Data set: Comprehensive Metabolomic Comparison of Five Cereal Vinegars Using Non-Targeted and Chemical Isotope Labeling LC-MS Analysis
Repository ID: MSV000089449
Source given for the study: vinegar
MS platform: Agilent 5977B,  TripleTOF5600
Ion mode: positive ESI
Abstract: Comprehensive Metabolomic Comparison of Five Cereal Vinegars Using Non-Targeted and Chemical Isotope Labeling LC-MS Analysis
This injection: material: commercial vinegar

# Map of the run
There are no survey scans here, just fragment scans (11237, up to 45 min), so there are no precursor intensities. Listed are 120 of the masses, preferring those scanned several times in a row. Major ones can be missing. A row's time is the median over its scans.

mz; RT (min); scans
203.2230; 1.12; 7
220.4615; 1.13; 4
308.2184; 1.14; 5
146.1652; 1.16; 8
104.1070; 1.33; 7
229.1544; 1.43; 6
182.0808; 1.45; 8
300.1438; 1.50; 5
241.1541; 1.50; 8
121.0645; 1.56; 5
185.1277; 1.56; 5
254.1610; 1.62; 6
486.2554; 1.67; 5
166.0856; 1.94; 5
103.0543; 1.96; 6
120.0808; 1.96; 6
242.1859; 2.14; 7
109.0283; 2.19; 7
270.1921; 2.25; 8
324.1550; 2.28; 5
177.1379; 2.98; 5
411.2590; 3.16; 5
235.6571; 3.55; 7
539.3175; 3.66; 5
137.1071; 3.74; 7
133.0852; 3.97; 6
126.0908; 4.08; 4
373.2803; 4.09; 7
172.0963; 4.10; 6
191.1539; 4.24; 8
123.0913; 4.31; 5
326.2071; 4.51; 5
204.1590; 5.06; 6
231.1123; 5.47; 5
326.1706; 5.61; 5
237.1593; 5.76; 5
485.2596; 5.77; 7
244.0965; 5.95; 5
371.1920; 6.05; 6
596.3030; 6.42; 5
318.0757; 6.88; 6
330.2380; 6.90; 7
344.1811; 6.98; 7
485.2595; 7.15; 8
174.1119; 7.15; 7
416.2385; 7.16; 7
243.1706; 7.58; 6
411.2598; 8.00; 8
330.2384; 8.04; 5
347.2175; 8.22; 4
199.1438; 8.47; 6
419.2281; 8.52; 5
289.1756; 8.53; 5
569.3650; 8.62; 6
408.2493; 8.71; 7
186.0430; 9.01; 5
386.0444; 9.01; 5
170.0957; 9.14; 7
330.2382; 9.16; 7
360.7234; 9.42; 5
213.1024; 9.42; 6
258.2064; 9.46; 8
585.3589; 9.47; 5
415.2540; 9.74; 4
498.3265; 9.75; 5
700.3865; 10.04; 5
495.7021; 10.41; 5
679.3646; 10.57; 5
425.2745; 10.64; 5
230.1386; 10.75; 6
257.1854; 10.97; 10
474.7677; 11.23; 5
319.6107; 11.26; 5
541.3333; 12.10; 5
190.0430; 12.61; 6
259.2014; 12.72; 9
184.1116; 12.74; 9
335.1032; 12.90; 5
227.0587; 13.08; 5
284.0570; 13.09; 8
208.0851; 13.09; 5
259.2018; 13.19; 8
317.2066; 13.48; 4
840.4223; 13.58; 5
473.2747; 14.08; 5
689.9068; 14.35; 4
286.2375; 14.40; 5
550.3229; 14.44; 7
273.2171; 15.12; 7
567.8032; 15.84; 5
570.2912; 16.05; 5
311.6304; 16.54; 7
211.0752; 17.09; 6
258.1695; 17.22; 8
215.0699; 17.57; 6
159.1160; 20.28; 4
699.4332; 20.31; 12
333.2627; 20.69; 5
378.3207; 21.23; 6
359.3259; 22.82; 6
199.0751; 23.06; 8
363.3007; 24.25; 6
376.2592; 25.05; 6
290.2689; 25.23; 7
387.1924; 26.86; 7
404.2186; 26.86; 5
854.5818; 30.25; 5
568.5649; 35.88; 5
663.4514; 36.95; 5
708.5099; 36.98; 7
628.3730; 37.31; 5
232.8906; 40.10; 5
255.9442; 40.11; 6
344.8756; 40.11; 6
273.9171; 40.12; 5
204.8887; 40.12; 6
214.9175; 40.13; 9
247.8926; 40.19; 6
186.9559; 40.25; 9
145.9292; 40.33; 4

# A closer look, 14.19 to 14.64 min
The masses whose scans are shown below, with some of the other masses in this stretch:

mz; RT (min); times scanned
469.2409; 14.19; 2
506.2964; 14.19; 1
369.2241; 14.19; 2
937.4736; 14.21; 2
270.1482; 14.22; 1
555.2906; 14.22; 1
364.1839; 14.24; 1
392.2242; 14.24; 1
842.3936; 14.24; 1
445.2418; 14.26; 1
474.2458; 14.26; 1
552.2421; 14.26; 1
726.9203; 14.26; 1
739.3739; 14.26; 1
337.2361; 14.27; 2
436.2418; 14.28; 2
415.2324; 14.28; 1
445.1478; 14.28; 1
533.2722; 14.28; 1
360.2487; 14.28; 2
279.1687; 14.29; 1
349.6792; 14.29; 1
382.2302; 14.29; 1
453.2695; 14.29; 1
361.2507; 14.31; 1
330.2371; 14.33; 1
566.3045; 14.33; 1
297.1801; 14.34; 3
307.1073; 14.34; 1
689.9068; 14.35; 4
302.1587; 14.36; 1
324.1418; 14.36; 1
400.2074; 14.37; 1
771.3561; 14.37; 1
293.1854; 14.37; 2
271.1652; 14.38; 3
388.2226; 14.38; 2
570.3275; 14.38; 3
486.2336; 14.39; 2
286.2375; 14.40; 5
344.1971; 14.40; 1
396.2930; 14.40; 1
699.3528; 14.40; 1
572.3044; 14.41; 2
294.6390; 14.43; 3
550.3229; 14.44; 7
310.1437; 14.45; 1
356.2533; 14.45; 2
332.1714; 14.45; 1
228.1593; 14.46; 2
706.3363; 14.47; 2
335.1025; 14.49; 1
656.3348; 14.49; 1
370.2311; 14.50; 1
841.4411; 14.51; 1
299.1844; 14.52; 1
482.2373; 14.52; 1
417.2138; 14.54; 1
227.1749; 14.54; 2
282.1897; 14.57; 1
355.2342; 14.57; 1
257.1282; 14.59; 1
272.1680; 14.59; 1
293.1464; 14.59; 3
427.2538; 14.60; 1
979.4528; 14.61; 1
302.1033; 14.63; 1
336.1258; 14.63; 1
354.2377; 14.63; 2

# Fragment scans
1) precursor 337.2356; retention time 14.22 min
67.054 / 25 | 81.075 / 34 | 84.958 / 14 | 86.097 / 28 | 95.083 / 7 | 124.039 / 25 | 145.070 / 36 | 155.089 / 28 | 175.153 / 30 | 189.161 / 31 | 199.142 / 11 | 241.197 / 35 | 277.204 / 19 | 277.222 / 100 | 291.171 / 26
Low-mass fragments fit 86.097 C5H12N+, 67.054 C5H7+. Often a marker: 86.097 (leucine or isoleucine immonium); isomers are possible. Formula: undetermined. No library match.

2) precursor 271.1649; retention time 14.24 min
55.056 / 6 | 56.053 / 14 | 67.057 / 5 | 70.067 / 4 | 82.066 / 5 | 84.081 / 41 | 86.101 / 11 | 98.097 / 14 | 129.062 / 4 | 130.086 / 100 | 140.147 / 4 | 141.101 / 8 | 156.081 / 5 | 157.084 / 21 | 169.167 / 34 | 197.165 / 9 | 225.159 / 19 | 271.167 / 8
Ion C13H23N2O4+, likely [M+H]+ of C13H22N2O4; structure open. A better scan would help confirm this. Estimated probability 0.73.
Fragment ions:
- 84.081 C5H10N+
- 98.097 C6H12N+
- 130.086 C6H12NO2+
- 156.081 C11H10N+
- 197.165 C11H21N2O+ loss of C2H2O3
- 225.159 C12H21N2O2+ loss of CH2O2
- 271.167 C13H23N2O4+ (precursor)

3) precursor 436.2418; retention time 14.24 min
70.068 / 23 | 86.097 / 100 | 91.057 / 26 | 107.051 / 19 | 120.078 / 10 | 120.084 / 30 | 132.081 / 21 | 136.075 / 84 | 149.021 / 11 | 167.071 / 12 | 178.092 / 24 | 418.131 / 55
Low-mass fragments fit 132.081 C9H10N+, 86.097 C5H12N+. Often a marker: 86.097 (leucine or isoleucine immonium); isomers are possible. Formula: undetermined. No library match.

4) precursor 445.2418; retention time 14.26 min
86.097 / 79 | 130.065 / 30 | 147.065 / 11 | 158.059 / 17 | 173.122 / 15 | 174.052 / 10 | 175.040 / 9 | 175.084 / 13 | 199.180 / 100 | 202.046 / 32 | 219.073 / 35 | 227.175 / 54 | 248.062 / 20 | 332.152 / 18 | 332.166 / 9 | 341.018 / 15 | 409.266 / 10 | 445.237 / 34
Low-mass fragments fit 130.065 C9H8N+, 86.097 C5H12N+. Often a marker: 130.065 (indole methylene), 86.097 (leucine or isoleucine immonium); isomers are possible. Formula: undetermined. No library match.

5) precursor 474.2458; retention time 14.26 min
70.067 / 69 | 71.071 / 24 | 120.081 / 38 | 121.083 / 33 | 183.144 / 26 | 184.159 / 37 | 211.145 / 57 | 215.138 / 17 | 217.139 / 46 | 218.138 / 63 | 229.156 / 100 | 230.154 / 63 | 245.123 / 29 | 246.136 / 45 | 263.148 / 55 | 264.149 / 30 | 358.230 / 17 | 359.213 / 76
Low-mass fragments fit 120.081 C8H10N+. Often a marker: 120.081 (phenylalanine immonium); isomers are possible. Formula: undetermined. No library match.

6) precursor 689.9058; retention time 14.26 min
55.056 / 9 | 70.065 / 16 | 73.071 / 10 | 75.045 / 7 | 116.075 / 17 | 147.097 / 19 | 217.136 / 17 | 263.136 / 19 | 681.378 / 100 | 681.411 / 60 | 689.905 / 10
Low-mass fragments fit 75.045 C3H7O2+, 70.065 C4H8N+. Often a marker: 70.065 (proline immonium); isomers are possible. Formula: undetermined. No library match.

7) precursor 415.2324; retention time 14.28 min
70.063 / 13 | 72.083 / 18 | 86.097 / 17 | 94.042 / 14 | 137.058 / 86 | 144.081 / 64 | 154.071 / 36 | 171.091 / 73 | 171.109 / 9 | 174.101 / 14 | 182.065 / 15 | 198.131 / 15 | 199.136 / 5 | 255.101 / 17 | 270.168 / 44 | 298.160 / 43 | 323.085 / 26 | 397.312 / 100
Low-mass fragments fit 144.081 C10H10N+, 86.097 C5H12N+. Often a marker: 86.097 (leucine or isoleucine immonium); isomers are possible. Formula: undetermined. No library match.

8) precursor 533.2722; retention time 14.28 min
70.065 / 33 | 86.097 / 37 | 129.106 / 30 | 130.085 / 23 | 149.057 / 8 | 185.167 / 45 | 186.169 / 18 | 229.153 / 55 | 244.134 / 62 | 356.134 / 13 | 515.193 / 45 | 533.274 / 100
Low-mass fragments fit 86.097 C5H12N+, 70.065 C4H8N+. Often a marker: 86.097 (leucine or isoleucine immonium), 70.065 (proline immonium); isomers are possible. Formula: undetermined. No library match.

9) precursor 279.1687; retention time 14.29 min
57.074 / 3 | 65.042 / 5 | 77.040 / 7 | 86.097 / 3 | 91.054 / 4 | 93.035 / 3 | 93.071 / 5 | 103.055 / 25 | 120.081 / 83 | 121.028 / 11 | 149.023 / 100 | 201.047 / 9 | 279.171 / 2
Ion C15H23N2O3+, likely [M+H]+ of C15H22N2O3; structure open. Estimated probability 1.00. Class: Carboxylic acids and derivatives.
Chance of each structure for C15H22N2O3 [M+H]+:
- 0.05 H-Leu-Phe-OH, CC(C)CC(N)C(=O)NC(Cc1ccccc1)C(=O)O
- 0.05 H-Phe-Leu-OH, CC(C)CC(NC(=O)C(N)Cc1ccccc1)C(=O)O
- 0.90 not listed
Fragment ions:
- 77.040 C6H5+
- 91.054 C7H7+
- 93.071 C7H9+
- 103.055 C8H7+
- 120.081 C8H10N+
- 121.028 C7H5O2+
- 149.023 C8H5O3+
- 279.171 C15H23N2O3+ (precursor)

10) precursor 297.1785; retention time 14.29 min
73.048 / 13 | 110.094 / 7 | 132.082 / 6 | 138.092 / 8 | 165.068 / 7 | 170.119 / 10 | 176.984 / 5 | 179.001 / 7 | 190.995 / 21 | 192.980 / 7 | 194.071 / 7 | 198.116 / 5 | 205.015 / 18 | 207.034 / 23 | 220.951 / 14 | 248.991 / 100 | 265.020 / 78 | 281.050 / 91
Reads as siloxane background ion. Estimated probability 0.95.

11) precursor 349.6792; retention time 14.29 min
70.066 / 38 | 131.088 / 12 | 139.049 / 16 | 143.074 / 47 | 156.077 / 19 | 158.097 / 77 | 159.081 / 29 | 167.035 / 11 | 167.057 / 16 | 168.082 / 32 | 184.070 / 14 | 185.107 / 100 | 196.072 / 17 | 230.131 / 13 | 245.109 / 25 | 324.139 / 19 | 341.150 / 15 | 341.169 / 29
Low-mass fragments fit 70.066 C4H8N+. Often a marker: 70.066 (proline immonium); isomers are possible. Formula: undetermined. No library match.

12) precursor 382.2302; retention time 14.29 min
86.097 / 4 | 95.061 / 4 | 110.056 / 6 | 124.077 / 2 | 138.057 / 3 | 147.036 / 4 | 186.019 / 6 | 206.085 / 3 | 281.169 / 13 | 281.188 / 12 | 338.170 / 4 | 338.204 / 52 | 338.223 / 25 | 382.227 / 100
Low-mass fragments fit 95.061 C5H7N2+, 86.097 C5H12N+. Formula: undetermined. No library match.

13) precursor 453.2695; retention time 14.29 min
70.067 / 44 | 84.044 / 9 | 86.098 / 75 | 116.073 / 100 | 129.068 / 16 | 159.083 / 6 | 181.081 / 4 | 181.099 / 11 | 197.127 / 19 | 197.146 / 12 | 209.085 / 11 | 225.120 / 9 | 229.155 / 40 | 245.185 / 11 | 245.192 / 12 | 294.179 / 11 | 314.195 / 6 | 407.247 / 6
The ion is C22H37N4O6+. A better scan would help confirm this.

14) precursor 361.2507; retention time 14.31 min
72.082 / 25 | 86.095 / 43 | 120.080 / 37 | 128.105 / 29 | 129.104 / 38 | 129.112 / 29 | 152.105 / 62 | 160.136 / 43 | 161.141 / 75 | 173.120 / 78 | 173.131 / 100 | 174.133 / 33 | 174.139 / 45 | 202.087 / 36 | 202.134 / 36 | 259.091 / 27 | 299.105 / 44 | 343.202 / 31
Ion formula probably C17H34N3O5+. The selected precursor is its M+1 isotope peak.

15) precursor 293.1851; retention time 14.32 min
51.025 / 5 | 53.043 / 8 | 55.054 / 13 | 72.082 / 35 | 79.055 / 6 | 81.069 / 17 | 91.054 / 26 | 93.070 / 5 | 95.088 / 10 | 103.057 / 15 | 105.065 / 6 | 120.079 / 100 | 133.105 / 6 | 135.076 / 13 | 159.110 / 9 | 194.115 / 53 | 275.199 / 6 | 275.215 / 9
Likely CCOC(=O)C(Cc1ccccc1)NC(=O)C(N)C(C)C or a close isomer (C16H24N2O3, [M+H]+). Estimated probability 0.72. Class: Carboxylic acids and derivatives.
Fragment ions:
- 55.054 C4H7+
- 72.082 C4H10N+
- 79.055 C6H7+
- 81.069 C6H9+
- 91.054 C7H7+
- 93.070 C7H9+
- 105.065 C3H9N2O2+
- 135.076 C4H11N2O3+

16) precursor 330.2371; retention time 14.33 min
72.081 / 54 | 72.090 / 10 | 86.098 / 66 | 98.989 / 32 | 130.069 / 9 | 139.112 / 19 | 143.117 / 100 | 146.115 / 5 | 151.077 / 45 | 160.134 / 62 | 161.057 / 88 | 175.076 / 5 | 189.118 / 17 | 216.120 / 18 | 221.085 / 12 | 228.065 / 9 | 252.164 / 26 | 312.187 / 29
The ion is C16H32N3O4+. A better scan would help confirm this.

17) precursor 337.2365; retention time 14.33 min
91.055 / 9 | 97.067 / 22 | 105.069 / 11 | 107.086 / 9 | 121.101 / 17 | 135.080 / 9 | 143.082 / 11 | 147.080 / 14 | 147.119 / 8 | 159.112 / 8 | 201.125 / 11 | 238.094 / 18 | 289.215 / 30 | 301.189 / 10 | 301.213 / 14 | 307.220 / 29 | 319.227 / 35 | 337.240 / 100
Precursor loses H2O to 319.227. Low-mass fragments fit 121.101 C9H13+, 107.086 C8H11+, 105.069 C8H9+, 91.055 C7H7+. Often a marker: 91.055 (benzyl or tropylium); isomers are possible. Formula: undetermined. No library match.

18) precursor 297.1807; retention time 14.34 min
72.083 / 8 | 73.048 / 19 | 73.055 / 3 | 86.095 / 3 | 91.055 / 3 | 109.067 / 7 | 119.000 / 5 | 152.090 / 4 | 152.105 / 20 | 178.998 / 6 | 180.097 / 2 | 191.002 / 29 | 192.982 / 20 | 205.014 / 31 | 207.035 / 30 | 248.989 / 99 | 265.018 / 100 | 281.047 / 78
Reads as siloxane background ion. Estimated probability 0.95.

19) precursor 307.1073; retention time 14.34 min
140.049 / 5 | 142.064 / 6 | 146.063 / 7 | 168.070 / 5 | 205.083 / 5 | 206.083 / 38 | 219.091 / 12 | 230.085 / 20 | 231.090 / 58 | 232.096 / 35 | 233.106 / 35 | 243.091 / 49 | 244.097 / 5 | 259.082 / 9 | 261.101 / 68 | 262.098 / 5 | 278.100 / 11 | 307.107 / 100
Ion C18H15N2O3+, likely [M+H]+ of C18H14N2O3; structure open. Estimated probability 0.83.
Fragment ions:
- 140.049 C10H6N+
- 142.064 C10H8N+
- 206.083 C14H10N2+•
- 219.091 C15H11N2+ loss of C3H4O3
- 230.085 C16H10N2+•
- 243.091 C17H11N2+ loss of CH2O2 + H2O
- 261.101 C17H13N2O+ loss of CH2O2
- 307.107 C18H15N2O3+ (precursor)

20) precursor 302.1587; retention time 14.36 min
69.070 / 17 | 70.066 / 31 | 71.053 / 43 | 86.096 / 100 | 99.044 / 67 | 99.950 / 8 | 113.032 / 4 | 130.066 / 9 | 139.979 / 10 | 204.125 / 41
Low-mass fragments fit 130.066 C9H8N+, 86.096 C5H12N+, 70.066 C4H8N+, 69.070 C5H9+. Often a marker: 86.096 (leucine or isoleucine immonium), 70.066 (proline immonium); isomers are possible. Formula: undetermined. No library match.

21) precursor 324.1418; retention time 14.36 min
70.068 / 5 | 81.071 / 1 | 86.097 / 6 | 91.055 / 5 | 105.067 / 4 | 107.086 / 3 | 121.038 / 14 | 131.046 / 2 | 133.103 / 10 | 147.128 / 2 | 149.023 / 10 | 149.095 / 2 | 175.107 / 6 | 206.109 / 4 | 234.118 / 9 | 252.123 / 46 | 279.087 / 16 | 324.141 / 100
Low-mass fragments fit 107.086 C8H11+, 91.055 C7H7+, 86.097 C5H12N+. Formula: undetermined. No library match.

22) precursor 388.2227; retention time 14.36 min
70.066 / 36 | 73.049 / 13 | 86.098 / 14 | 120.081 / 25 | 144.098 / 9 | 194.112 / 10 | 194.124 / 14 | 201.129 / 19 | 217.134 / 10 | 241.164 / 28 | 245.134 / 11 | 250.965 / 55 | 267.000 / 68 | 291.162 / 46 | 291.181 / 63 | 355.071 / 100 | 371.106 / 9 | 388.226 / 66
The ion is C21H30N3O4+. A better scan would help confirm this.

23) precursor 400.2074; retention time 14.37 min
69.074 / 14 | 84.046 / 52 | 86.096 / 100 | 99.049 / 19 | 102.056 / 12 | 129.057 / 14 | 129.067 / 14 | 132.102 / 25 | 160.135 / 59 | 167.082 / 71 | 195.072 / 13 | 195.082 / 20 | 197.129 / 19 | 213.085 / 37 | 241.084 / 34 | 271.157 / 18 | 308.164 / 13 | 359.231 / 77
Ion formula probably C18H35KNO6+. Another ion of the same compound would help confirm this.

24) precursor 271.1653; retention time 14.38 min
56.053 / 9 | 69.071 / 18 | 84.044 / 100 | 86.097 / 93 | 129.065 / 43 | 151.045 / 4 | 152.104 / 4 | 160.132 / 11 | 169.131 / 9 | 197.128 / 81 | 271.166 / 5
Ion C13H23N2O4+, likely [M+H]+ of C13H22N2O4; structure open. Estimated probability 0.89. Class: Carboxylic acids and derivatives.
Chance of each structure for C13H22N2O4 [M+H]+:
- 0.21 CCOC(=O)C(NC(=O)C1CCC(=O)N1)C(C)CC (in silico)
- 0.79 not listed
Fragment ions:
- 84.044 C4H6NO+
- 86.097 C5H12N+
- 160.132 C8H18NO2+
- 197.128 C10H17N2O2+ loss of C3H6O2
- 271.166 C13H23N2O4+ (precursor)

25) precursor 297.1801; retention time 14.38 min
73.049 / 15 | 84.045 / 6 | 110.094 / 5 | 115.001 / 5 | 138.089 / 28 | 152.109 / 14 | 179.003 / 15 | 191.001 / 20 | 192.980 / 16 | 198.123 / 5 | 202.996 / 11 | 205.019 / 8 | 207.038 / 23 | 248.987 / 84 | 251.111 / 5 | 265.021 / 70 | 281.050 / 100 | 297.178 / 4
Reads as siloxane background ion. Estimated probability 0.95.

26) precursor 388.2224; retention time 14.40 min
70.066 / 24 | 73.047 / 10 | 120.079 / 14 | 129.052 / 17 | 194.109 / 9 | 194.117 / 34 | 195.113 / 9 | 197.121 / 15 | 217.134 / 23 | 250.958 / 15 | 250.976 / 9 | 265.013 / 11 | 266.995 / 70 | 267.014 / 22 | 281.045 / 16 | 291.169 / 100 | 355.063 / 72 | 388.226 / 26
Ion C21H30N3O4+, likely [M+H]+ of C21H29N3O4; structure open.

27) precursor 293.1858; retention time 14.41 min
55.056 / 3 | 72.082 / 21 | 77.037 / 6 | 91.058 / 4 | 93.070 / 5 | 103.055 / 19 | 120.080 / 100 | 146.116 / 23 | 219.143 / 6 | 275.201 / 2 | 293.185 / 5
The ion is C16H25N2O3+. A better scan would help confirm this.

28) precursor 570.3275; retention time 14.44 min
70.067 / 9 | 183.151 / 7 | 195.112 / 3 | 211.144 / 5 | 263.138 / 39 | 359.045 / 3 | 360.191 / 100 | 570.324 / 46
Ion C30H44N5O6+, likely [M+H]+ of C30H43N5O6; structure open. Estimated probability 0.96. Class: Polypeptides.
Chance of each structure for C30H43N5O6 [M+H]+:
- 0.24 CC(C)CC(N)C(=O)N1CCCC1C(=O)N1CCCC1C(=O)N1CCCC1C(=O)NC(Cc1ccccc1)C(=O)O
- 0.05 CCC(C)C(NC(=O)C1CCCN1)C(=O)N1CCCC1C(=O)N1CCCC1C(=O)NC(Cc1ccccc1)C(=O)O (in silico)
- 0.03 CCC(C)C(N)C(=O)N1CCCC1C(=O)N1CCCC1C(=O)N1CCCC1C(=O)NC(Cc1ccccc1)C(=O)O (in silico)
- 0.68 not listed
Fragment ions:
- 183.151 C10H19N2O+
- 211.144 C11H19N2O2+
- 360.191 C19H26N3O4+
- 570.324 C30H44N5O6+ (precursor)

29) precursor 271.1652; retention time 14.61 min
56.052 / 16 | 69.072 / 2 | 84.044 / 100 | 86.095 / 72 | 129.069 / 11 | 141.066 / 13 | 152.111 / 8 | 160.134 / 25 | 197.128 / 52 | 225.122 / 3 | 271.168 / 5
Ion C13H23N2O4+, likely [M+H]+ of C13H22N2O4; structure open. Estimated probability 0.89. Class: Carboxylic acids and derivatives.
Chance of each structure for C13H22N2O4 [M+H]+:
- 0.21 CCOC(=O)C(NC(=O)C1CCC(=O)N1)C(C)CC (in silico)
- 0.79 not listed
Fragment ions:
- 84.044 C4H6NO+
- 141.066 C6H9N2O2+
- 160.134 C8H18NO2+
- 197.128 C10H17N2O2+ loss of C3H6O2
- 271.168 C13H23N2O4+ (precursor)

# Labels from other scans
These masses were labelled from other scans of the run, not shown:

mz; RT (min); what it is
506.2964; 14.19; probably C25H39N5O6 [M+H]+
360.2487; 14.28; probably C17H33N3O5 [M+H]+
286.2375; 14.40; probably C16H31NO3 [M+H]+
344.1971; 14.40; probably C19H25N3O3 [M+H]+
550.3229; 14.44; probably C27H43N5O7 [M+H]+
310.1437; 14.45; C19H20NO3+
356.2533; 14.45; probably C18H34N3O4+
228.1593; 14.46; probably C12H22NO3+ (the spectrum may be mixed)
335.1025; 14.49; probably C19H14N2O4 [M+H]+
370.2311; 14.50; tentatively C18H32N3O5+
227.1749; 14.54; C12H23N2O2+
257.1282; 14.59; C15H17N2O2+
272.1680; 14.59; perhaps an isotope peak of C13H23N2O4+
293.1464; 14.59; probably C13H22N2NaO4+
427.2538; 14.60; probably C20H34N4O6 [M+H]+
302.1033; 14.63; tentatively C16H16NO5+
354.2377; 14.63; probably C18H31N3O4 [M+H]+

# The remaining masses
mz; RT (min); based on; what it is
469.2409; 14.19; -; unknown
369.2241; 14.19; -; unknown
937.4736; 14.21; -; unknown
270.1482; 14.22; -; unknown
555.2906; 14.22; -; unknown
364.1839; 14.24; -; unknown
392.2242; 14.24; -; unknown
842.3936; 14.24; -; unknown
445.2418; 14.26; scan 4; unknown
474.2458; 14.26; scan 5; unknown
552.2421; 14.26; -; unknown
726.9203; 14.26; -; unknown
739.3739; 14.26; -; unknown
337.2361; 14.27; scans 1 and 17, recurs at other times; unknown (perhaps background, or a peak's tail)
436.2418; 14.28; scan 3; unknown
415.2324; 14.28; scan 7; unknown
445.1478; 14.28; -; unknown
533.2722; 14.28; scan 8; unknown
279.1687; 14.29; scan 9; probably C15H22N2O3 [M+H]+
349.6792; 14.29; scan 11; unknown
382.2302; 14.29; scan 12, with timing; probably [M+Na]+ of the molecule that gives 360.2487 (C17H33N3O5)
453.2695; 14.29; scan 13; probably C22H37N4O6+
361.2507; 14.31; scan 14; perhaps an isotope peak of C17H34N3O5+
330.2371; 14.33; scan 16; probably C16H32N3O4+
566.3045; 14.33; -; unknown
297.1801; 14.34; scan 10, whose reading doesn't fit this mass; unknown
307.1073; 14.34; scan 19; probably C18H14N2O3 [M+H]+
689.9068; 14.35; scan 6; unknown
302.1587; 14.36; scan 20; unknown
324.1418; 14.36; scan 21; unknown
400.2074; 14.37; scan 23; tentatively C18H35KNO6+
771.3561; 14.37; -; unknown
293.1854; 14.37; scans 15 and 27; likely CCOC(=O)C(Cc1ccccc1)NC(=O)C(N)C(C)C or an isomer, C16H24N2O3 [M+H]+
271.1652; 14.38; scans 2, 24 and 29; probably C13H22N2O4 [M+H]+
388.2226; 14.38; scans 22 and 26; probably C21H29N3O4 [M+H]+
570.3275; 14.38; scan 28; probably C30H43N5O6 [M+H]+
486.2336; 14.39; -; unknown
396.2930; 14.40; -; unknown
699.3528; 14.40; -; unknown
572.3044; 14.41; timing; probably [M+Na]+ of the molecule that gives 550.3229 (C27H43N5O7)
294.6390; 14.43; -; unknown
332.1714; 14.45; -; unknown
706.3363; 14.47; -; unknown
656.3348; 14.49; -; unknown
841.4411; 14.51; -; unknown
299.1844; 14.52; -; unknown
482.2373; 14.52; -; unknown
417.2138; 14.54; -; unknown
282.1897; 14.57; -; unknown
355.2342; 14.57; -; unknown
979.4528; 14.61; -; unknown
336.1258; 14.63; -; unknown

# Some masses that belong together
- At 14.28 min, 2 masses probably come from one molecule, C17H33N3O5: 360.2487 [M+H]+ and 382.2302 [M+Na]+.
- At 14.44 min, 2 masses probably come from one molecule, C27H43N5O7: 550.3229 [M+H]+ and 572.3044 [M+Na]+.